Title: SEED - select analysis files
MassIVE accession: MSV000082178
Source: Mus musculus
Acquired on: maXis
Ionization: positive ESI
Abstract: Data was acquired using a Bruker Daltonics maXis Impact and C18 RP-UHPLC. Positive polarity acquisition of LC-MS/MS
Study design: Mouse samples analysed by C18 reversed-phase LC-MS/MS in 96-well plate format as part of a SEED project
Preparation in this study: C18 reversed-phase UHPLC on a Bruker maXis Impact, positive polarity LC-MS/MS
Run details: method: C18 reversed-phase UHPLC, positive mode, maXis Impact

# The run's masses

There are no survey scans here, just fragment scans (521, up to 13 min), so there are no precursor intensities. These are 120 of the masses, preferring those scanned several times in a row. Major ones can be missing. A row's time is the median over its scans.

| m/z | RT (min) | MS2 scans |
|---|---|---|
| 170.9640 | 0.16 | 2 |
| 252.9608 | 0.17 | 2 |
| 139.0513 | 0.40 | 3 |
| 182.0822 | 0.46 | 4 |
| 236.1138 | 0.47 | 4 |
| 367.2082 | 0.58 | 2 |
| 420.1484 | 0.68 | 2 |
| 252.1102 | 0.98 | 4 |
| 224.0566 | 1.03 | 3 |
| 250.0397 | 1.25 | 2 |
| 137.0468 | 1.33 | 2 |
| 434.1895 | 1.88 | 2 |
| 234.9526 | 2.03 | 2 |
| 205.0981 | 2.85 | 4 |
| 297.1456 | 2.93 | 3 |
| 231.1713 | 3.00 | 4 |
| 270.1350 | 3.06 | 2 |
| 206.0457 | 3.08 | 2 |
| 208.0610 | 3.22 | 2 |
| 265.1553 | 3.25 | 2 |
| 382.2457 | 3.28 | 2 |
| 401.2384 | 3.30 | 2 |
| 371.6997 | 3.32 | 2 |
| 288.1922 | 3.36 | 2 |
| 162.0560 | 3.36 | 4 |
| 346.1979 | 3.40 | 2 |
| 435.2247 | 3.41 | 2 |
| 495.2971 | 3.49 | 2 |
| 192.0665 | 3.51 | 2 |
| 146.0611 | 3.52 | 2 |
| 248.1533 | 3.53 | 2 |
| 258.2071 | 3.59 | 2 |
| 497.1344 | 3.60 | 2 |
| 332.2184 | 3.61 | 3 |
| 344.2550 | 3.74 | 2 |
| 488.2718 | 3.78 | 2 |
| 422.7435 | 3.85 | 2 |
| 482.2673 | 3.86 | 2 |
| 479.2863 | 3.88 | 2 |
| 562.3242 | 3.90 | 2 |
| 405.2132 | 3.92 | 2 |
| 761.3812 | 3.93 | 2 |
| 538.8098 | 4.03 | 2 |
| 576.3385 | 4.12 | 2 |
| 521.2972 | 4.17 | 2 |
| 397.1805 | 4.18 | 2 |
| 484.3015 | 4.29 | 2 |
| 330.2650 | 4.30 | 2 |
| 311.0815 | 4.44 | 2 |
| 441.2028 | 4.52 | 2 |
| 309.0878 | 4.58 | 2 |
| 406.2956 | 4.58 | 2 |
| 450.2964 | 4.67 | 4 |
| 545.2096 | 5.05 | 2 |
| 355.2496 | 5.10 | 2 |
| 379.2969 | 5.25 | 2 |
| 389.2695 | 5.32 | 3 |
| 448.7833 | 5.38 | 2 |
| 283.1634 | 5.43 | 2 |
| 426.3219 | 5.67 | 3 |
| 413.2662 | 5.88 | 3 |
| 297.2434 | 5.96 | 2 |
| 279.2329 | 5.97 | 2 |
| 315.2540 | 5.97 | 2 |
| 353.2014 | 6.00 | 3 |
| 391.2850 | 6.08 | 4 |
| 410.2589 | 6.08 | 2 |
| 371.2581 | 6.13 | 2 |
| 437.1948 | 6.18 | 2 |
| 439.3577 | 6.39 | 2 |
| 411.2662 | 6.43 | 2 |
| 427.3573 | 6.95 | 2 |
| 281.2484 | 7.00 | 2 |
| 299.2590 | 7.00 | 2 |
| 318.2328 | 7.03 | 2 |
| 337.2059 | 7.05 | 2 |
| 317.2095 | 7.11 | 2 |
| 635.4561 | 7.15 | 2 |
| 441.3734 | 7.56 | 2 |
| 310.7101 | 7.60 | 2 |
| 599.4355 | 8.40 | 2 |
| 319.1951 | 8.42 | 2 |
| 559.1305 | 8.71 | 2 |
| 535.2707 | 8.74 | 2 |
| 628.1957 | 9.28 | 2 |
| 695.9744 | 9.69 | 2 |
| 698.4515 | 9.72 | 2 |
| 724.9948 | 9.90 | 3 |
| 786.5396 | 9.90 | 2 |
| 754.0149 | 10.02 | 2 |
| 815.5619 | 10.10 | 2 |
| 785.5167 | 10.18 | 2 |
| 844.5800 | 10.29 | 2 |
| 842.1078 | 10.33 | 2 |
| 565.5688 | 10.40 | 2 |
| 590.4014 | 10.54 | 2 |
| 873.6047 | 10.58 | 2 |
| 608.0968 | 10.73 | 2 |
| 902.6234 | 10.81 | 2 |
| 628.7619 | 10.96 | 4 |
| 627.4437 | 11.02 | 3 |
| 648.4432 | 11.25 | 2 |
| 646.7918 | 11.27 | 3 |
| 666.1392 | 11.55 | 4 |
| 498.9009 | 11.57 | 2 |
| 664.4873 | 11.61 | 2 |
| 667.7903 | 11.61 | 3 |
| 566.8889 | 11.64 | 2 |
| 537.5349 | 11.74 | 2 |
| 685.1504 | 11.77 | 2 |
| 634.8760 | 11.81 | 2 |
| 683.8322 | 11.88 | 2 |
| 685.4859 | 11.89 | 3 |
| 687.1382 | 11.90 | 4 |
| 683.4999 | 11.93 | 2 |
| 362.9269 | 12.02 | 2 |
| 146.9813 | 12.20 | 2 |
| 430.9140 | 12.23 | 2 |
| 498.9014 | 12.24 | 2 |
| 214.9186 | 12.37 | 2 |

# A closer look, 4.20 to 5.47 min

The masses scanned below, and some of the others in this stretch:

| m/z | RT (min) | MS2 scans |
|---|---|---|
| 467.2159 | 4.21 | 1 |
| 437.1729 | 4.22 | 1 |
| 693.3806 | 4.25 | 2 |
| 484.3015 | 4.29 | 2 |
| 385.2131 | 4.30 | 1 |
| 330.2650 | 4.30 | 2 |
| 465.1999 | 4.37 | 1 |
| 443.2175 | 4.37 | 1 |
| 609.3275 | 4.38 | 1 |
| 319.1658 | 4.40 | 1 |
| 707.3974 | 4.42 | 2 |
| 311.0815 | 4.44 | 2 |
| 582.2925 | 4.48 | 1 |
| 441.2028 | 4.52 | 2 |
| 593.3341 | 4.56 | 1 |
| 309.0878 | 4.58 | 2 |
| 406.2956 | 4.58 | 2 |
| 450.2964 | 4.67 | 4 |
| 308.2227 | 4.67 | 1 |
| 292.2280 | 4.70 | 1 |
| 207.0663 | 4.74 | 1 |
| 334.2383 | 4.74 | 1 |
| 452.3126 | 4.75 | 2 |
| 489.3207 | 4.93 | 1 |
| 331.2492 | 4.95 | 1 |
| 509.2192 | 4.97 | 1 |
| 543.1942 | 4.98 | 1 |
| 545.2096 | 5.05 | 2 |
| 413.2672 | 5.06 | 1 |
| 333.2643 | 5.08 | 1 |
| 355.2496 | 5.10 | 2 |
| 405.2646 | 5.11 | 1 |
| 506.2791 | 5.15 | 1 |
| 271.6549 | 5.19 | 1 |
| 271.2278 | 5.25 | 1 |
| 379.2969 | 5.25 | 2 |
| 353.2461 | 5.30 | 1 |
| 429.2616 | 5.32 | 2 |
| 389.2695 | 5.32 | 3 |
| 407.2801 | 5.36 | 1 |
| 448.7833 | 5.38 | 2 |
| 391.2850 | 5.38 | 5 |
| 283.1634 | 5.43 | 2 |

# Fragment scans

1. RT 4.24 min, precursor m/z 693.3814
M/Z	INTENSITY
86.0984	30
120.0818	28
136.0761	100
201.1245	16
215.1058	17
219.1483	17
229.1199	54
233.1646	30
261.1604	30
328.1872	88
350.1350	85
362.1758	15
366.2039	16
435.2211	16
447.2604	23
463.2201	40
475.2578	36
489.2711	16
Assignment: C33H53N6O10+; most likely C33H52N6O10 as [M+H]+. No structure assigned. Confidence 0.87.

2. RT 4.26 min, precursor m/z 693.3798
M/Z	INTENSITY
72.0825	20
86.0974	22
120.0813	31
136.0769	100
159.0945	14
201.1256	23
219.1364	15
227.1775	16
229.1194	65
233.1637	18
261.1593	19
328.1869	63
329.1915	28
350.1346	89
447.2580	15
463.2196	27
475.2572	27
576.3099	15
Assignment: C33H53N6O10+; most likely C33H52N6O10 as [M+H]+. No structure assigned. Confidence 0.85.

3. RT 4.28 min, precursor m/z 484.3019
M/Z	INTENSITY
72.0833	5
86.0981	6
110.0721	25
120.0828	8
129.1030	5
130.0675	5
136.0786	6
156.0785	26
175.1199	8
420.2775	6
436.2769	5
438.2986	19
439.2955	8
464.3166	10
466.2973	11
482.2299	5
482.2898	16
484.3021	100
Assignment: Neutral losses: CH2O2 to 438.2986. Best ion formula, uncertain: C24H42N3O7+. A better scan would help confirm this. Confidence 0.70.

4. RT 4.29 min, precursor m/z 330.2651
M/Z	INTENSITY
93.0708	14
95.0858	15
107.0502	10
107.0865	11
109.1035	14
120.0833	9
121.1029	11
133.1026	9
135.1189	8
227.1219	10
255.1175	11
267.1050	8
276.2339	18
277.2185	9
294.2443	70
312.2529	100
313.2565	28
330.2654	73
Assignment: Neutral losses: 2 H2O to 294.2443, 3 H2O to 276.2339. C18H36NO4+; most likely C18H35NO4 as [M+H]+. No structure assigned.

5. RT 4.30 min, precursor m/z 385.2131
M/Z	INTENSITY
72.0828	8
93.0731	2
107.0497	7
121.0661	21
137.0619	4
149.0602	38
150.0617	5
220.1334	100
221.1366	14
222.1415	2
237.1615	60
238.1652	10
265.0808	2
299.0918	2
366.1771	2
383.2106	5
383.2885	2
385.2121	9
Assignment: Composition C22H29N2O4+; not identified further. Confidence 0.99.

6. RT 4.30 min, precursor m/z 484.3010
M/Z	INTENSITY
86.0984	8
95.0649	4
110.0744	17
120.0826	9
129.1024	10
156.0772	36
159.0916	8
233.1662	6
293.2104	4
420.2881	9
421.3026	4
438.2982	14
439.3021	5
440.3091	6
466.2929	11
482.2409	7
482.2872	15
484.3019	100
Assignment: Neutral losses: H2O to 466.2929, CH2O2 to 438.2982, CH2O2 + H2O to 420.2881. Best ion formula, uncertain: C24H42N3O7+. A better scan would help confirm this. Confidence 0.59.

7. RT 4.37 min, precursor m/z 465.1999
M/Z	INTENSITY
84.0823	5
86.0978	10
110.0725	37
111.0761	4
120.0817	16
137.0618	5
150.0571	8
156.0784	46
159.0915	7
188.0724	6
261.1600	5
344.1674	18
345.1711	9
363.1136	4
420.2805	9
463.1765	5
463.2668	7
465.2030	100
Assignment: C24H30N2NaO6+; most likely C24H30N2O6 as [M+Na]+. No structure assigned. Confidence 0.86. Likely class: Cinnamic acids and derivatives. Another ion of the same compound would help confirm this.

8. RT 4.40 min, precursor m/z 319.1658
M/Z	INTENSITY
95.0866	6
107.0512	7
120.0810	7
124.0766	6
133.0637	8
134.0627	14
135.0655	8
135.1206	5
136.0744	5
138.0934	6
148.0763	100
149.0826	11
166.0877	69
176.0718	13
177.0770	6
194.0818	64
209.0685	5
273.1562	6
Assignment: C17H23N2O4+; most likely C17H22N2O4 as [M+H]+. No structure assigned. Confidence 0.85.

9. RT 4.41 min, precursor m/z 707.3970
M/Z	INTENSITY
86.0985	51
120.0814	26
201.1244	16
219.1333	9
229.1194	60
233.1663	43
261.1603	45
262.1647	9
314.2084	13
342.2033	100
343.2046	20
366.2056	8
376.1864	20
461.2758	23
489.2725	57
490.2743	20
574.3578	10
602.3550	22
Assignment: C34H55N6O10+; most likely C34H54N6O10 as [M+H]+. No structure assigned. Confidence 0.88.

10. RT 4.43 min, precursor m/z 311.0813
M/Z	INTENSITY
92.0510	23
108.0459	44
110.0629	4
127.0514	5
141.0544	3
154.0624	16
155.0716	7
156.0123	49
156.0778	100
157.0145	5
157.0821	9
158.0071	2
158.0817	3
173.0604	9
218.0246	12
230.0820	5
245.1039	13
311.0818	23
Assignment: Likely Sulfadimethoxine, COc1cc(NS(=O)(=O)c2ccc(N)cc2)nc(OC)n1 (C12H14N4O4S, [M+H]+). Confidence 0.79.
Ranked candidates for C12H14N4O4S [M+H]+:
- Sulfadimethoxine, COc1cc(NS(=O)(=O)c2ccc(N)cc2)nc(OC)n1: 0.79
- sulphamoprine, COc1cc(OC)nc(NS(=O)(=O)c2ccc(N)cc2)n1: 0.09
- Sulfadoxine, COc1ncnc(NS(=O)(=O)c2ccc(N)cc2)c1OC: 0.05
- something else: 0.07

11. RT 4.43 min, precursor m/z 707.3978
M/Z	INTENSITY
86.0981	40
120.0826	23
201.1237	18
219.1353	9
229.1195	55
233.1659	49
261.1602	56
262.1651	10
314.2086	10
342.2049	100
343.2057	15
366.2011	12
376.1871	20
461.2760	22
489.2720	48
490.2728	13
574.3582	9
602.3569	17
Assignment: C34H55N6O10+; most likely C34H54N6O10 as [M+H]+. No structure assigned. Confidence 0.88.

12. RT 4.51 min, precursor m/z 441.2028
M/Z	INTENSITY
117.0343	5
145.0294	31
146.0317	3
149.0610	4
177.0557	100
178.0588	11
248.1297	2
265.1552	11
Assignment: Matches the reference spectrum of Diferuloyl putrescine. Formula C24H28N2O6, ion [M+H]+, structure COc1cc(C=CC(=O)NCCCCNC(=O)C=Cc2ccc(O)c(OC)c2)ccc1O.

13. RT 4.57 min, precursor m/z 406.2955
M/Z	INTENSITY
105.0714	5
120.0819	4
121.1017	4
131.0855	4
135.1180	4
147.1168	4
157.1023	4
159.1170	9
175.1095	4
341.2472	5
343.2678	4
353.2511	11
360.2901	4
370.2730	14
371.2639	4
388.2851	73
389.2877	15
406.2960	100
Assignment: Composition C24H40NO4+; not identified further. Confidence 1.00.

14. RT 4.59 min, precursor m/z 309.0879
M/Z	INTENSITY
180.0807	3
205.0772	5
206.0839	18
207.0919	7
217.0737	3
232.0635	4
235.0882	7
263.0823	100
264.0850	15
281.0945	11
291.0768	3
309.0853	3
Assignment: Neutral losses: CO to 281.0945, CH2O2 to 263.0823. Likely Flazin, O=C(O)c1cc2c([nH]c3ccccc32)c(-c2ccc(CO)o2)n1 (C17H12N2O4, [M+H]+). Confidence 0.81.
Ranked candidates for C17H12N2O4 [M+H]+:
- Flazin, O=C(O)c1cc2c([nH]c3ccccc32)c(-c2ccc(CO)o2)n1: 0.81
- something else: 0.19

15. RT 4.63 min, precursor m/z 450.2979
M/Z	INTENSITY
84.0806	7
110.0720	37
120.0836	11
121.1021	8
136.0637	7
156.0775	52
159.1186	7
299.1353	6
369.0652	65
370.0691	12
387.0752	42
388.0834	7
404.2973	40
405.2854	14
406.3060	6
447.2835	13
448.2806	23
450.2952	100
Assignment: Small ions: 159.1186 C12H15+, 121.1021 C9H13+, 84.0806 C5H10N+.

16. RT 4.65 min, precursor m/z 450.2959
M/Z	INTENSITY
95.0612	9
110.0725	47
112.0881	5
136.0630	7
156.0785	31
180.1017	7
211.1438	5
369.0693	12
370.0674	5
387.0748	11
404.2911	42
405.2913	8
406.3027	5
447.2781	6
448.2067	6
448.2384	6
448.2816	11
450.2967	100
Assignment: Neutral losses: CH2O2 to 404.2911. C24H40N3O5+; most likely C24H39N3O5 as [M+H]+. No structure assigned. Confidence 0.78. Likely class: Carboxylic acids and derivatives.

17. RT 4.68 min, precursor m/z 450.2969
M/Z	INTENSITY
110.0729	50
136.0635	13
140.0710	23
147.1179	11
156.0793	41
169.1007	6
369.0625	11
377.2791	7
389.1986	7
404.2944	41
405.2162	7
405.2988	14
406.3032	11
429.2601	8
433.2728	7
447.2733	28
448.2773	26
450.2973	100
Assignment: Neutral losses: NH3 to 433.2728, CH2O2 to 404.2944. C24H40N3O5+; most likely C24H39N3O5 as [M+H]+. No structure assigned. A better scan would help confirm this. Confidence 0.72.

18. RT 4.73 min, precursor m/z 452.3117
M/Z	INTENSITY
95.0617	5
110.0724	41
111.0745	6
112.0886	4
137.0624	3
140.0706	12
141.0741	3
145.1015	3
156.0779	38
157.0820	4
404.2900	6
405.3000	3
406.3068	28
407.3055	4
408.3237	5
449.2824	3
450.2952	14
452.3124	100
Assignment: C24H42N3O5+; most likely C24H41N3O5 as [M+H]+. No structure assigned. Confidence 0.90.
Ranked candidates for C24H41N3O5 [M+H]+:
- O=C(O)CCCCCCCCCCCCCCCCC(=O)NC(Cc1cnc[nH]1)C(=O)O (in silico): 0.12
- O=C(CCCCCCCC1OC1CCCCCCCCO)NC(Cc1cnc[nH]1)C(=O)O (in silico): 0.04
- something else: 0.84

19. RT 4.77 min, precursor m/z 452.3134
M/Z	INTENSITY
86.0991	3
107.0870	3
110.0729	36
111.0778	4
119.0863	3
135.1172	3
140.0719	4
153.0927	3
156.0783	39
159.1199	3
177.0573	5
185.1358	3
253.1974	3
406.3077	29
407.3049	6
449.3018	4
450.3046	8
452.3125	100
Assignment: Neutral losses: CH2O2 to 406.3077. C24H42N3O5+; most likely C24H41N3O5 as [M+H]+. No structure assigned. Confidence 0.88. Likely class: Carboxylic acids and derivatives.
Ranked candidates for C24H41N3O5 [M+H]+:
- O=C(O)CCCCCCCCCCCCCCCCC(=O)NC(Cc1cnc[nH]1)C(=O)O (in silico): 0.12
- O=C(CCCCCCCC1OC1CCCCCCCCO)NC(Cc1cnc[nH]1)C(=O)O (in silico): 0.04
- something else: 0.84

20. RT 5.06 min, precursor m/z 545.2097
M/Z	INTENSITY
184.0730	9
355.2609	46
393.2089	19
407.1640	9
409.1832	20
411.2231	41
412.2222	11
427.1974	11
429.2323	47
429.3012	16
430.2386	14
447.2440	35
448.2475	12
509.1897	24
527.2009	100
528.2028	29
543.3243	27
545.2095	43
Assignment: Neutral losses: H2O to 527.2009, 2 H2O to 509.1897.

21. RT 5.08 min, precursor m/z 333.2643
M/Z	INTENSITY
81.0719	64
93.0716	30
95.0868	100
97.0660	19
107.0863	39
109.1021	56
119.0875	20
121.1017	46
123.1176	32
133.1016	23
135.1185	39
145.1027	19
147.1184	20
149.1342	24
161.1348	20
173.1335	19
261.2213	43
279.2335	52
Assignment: C18H37O5+; most likely C18H36O5 as [M+H]+. No structure assigned. Confidence 0.97.

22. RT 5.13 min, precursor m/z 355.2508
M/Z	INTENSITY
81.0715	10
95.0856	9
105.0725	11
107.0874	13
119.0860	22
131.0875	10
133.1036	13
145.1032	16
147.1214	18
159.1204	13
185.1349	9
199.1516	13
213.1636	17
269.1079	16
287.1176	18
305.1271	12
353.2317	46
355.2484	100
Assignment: Best ion formula, uncertain: C20H35O5+. A better scan would help confirm this.

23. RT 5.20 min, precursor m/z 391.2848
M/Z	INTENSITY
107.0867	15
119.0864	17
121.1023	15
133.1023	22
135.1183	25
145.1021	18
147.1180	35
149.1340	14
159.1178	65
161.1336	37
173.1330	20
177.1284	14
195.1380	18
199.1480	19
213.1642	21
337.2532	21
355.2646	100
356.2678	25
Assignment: C24H39O4+; most likely C24H38O4 as [M+H]+. No structure assigned. Confidence 0.81. Likely class: Steroids and steroid derivatives.
Ranked candidates:
- CC(CCC(=O)O)C1CCC2C3CC(=O)C4CC(O)CCC4(C)C3CCC12C as [M+H]+: 0.16
- 3beta,7beta-Dihydroxychol-5-en-24-oic Acid, CC(CCC(=O)O)C1CCC2C3C(O)C=C4CC(O)CCC4(C)C3CCC12C as [M+H]+: 0.06
- Muricholic acid, CC(CCC(=O)O)C1CCC2C3C(O)C(O)C4CC(O)CCC4(C)C3CCC12C as [M+H-H2O]+: 0.04
- 12alpha-hydroxy-3-oxo-5beta-cholan-24-oate, CC(CCC(=O)O)C1CCC2C3CCC4CC(=O)CCC4(C)C3CC(O)C12C as [M+H]+: 0.04
- something else: 0.70

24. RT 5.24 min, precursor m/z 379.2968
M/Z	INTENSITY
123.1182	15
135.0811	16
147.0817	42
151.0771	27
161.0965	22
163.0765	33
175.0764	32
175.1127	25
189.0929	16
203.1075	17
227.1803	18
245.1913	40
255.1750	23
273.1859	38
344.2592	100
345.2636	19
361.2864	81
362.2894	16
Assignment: C22H39N2O3+; most likely C22H38N2O3 as [M+H]+. No structure assigned. Confidence 0.84.

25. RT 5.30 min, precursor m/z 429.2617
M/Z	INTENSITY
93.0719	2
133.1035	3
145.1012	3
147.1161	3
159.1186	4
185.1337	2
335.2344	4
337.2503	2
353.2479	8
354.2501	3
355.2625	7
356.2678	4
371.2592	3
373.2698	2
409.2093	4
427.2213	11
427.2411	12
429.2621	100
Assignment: Neutral losses: C2H2O3 to 355.2625. C24H38NaO5+; most likely C24H38O5 as [M+Na]+. No structure assigned. Confidence 0.92.
Ranked candidates for C24H38O5 [M+Na]+:
- CC(CCC(=O)O)C1CCC2C3C(=O)C(O)C4CC(O)CCC4(C)C3CCC12C: 0.06
- CC(CCC(=O)O)C1CCC2C3C(=CC(O)C12C)C1(C)CCC(O)CC1CC3O: 0.05
- something else: 0.89

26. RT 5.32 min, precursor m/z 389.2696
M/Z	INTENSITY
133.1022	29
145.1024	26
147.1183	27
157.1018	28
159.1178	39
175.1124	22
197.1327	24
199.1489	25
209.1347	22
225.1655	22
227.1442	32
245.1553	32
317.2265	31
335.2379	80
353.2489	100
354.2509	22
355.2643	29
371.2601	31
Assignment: Neutral losses: H2O to 371.2601, 2 H2O to 353.2489, 3 H2O to 335.2379. Tentatively 7-Ketodeoxycholic acid, CC(CCC(=O)O)C1CCC2C3C(=O)CC4CC(O)CCC4(C)C3CC(O)C12C or a related isomer (C24H38O5, [M+H-H2O]+). Confidence 0.68.
Ranked candidates:
- 7-Ketodeoxycholic acid, CC(CCC(=O)O)C1CCC2C3C(=O)CC4CC(O)CCC4(C)C3CC(O)C12C as [M+H-H2O]+: 0.23
- CC(CCC(=O)O)C1CCC2C3=CCC4CC(O)CCC4(C)C3=CC(O)C21C as [M+H]+: 0.04
- something else: 0.73

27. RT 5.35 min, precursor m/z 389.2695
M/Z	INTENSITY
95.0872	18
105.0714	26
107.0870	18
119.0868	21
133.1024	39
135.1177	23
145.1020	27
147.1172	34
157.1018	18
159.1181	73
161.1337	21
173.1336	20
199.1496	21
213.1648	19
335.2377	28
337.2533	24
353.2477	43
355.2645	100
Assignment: Neutral losses: 2 H2O to 353.2477, 3 H2O to 335.2377. Composition C24H37O4+; not identified further. Confidence 0.99. Likely class: Steroids and steroid derivatives.

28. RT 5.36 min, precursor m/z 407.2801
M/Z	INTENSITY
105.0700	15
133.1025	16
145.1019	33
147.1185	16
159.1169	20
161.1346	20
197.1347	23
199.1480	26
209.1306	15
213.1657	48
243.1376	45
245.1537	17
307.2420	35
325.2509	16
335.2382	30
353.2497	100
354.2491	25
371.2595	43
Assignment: Comes out with scan 25, and together they fit one molecule, C24H38O5, as [M+Na]+ there and [M+H]+ here. 3-alpha-7-beta-12-keto, C24H38O5, [M+H]+, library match (level 2). SMILES CC(CCC(=O)O)C1CCC2C3C(O)CC4CC(O)CCC4(C)C3CC(=O)C12C

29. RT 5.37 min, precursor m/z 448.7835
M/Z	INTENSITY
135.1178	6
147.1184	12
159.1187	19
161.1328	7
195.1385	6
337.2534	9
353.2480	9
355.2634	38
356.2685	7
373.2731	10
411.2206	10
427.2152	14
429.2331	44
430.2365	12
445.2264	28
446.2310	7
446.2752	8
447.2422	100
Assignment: Small ions: 159.1187 C12H15+, 147.1184 C11H15+, 135.1178 C10H15+.

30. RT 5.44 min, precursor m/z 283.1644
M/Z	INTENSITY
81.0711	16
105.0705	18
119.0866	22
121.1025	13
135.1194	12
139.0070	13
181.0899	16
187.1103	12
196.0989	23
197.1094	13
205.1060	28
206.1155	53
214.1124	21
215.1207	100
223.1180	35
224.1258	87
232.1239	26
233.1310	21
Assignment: Small ions: 121.1025 C9H13+, 119.0866 C9H11+, 105.0705 C8H9+, 81.0711 C6H9+.

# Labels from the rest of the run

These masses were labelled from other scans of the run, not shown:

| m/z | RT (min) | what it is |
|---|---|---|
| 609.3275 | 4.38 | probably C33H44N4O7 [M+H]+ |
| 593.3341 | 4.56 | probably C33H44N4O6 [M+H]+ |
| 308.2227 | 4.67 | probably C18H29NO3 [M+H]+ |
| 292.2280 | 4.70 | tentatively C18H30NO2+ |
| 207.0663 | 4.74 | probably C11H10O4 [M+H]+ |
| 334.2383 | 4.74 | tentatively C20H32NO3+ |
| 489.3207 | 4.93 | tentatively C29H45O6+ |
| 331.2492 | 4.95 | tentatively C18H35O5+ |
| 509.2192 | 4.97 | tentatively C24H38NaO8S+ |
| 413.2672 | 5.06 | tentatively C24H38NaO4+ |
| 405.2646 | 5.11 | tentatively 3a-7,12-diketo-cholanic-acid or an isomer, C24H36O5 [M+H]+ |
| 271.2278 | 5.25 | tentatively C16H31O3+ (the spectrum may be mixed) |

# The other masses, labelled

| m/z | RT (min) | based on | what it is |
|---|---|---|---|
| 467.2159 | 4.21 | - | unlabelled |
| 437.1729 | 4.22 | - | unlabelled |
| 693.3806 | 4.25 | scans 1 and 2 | probably C33H52N6O10 [M+H]+ |
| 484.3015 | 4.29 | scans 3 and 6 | tentatively C24H42N3O7+ |
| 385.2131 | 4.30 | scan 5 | C22H29N2O4+ |
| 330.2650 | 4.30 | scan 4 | probably C18H35NO4 [M+H]+ |
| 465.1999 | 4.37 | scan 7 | probably C24H30N2O6 [M+Na]+ |
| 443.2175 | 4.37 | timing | probably [M+H]+ of the molecule that gives 465.1999 (C24H30N2O6) |
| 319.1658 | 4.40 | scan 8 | probably C17H22N2O4 [M+H]+ |
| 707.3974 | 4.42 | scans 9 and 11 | probably C34H54N6O10 [M+H]+ |
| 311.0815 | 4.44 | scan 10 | likely Sulfadimethoxine, C12H14N4O4S [M+H]+, often an added standard |
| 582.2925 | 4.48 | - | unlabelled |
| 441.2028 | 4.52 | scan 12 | putatively Diferuloyl putrescine, C24H28N2O6 [M+H]+ |
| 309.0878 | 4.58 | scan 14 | likely Flazin, C17H12N2O4 [M+H]+ |
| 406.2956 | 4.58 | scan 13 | C24H40NO4+ |
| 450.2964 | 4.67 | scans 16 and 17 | probably C24H39N3O5 [M+H]+ |
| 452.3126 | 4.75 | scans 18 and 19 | probably C24H41N3O5 [M+H]+ |
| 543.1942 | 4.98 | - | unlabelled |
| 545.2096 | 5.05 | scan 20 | unlabelled |
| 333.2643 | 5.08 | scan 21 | probably C18H36O5 [M+H]+ |
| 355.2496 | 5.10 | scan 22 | tentatively C20H35O5+ |
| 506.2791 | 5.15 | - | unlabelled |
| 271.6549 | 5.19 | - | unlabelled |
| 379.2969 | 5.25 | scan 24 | probably C22H38N2O3 [M+H]+ |
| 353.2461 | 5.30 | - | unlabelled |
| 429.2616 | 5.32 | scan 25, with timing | probably [M+Na]+ of the molecule that gives 407.2801 (putatively 3-alpha-7-beta-12-keto) |
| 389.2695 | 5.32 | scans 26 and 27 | tentatively 7-Ketodeoxycholic acid or an isomer, C24H38O5 [M+H-H2O]+ |
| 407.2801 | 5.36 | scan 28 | putatively 3-alpha-7-beta-12-keto, C24H38O5 [M+H]+ |
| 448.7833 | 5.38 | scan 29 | unlabelled |
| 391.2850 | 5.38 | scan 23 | probably C24H38O4 [M+H]+ |
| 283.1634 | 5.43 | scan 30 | unlabelled |

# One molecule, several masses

- At 4.37 min, 2 masses probably come from one molecule, C24H30N2O6: 465.1999 [M+Na]+ and 443.2175 [M+H]+.
- At 5.36 min, 2 masses probably come from one molecule, putatively 3-alpha-7-beta-12-keto (C24H38O5): 407.2801 [M+H]+ and 429.2616 [M+Na]+.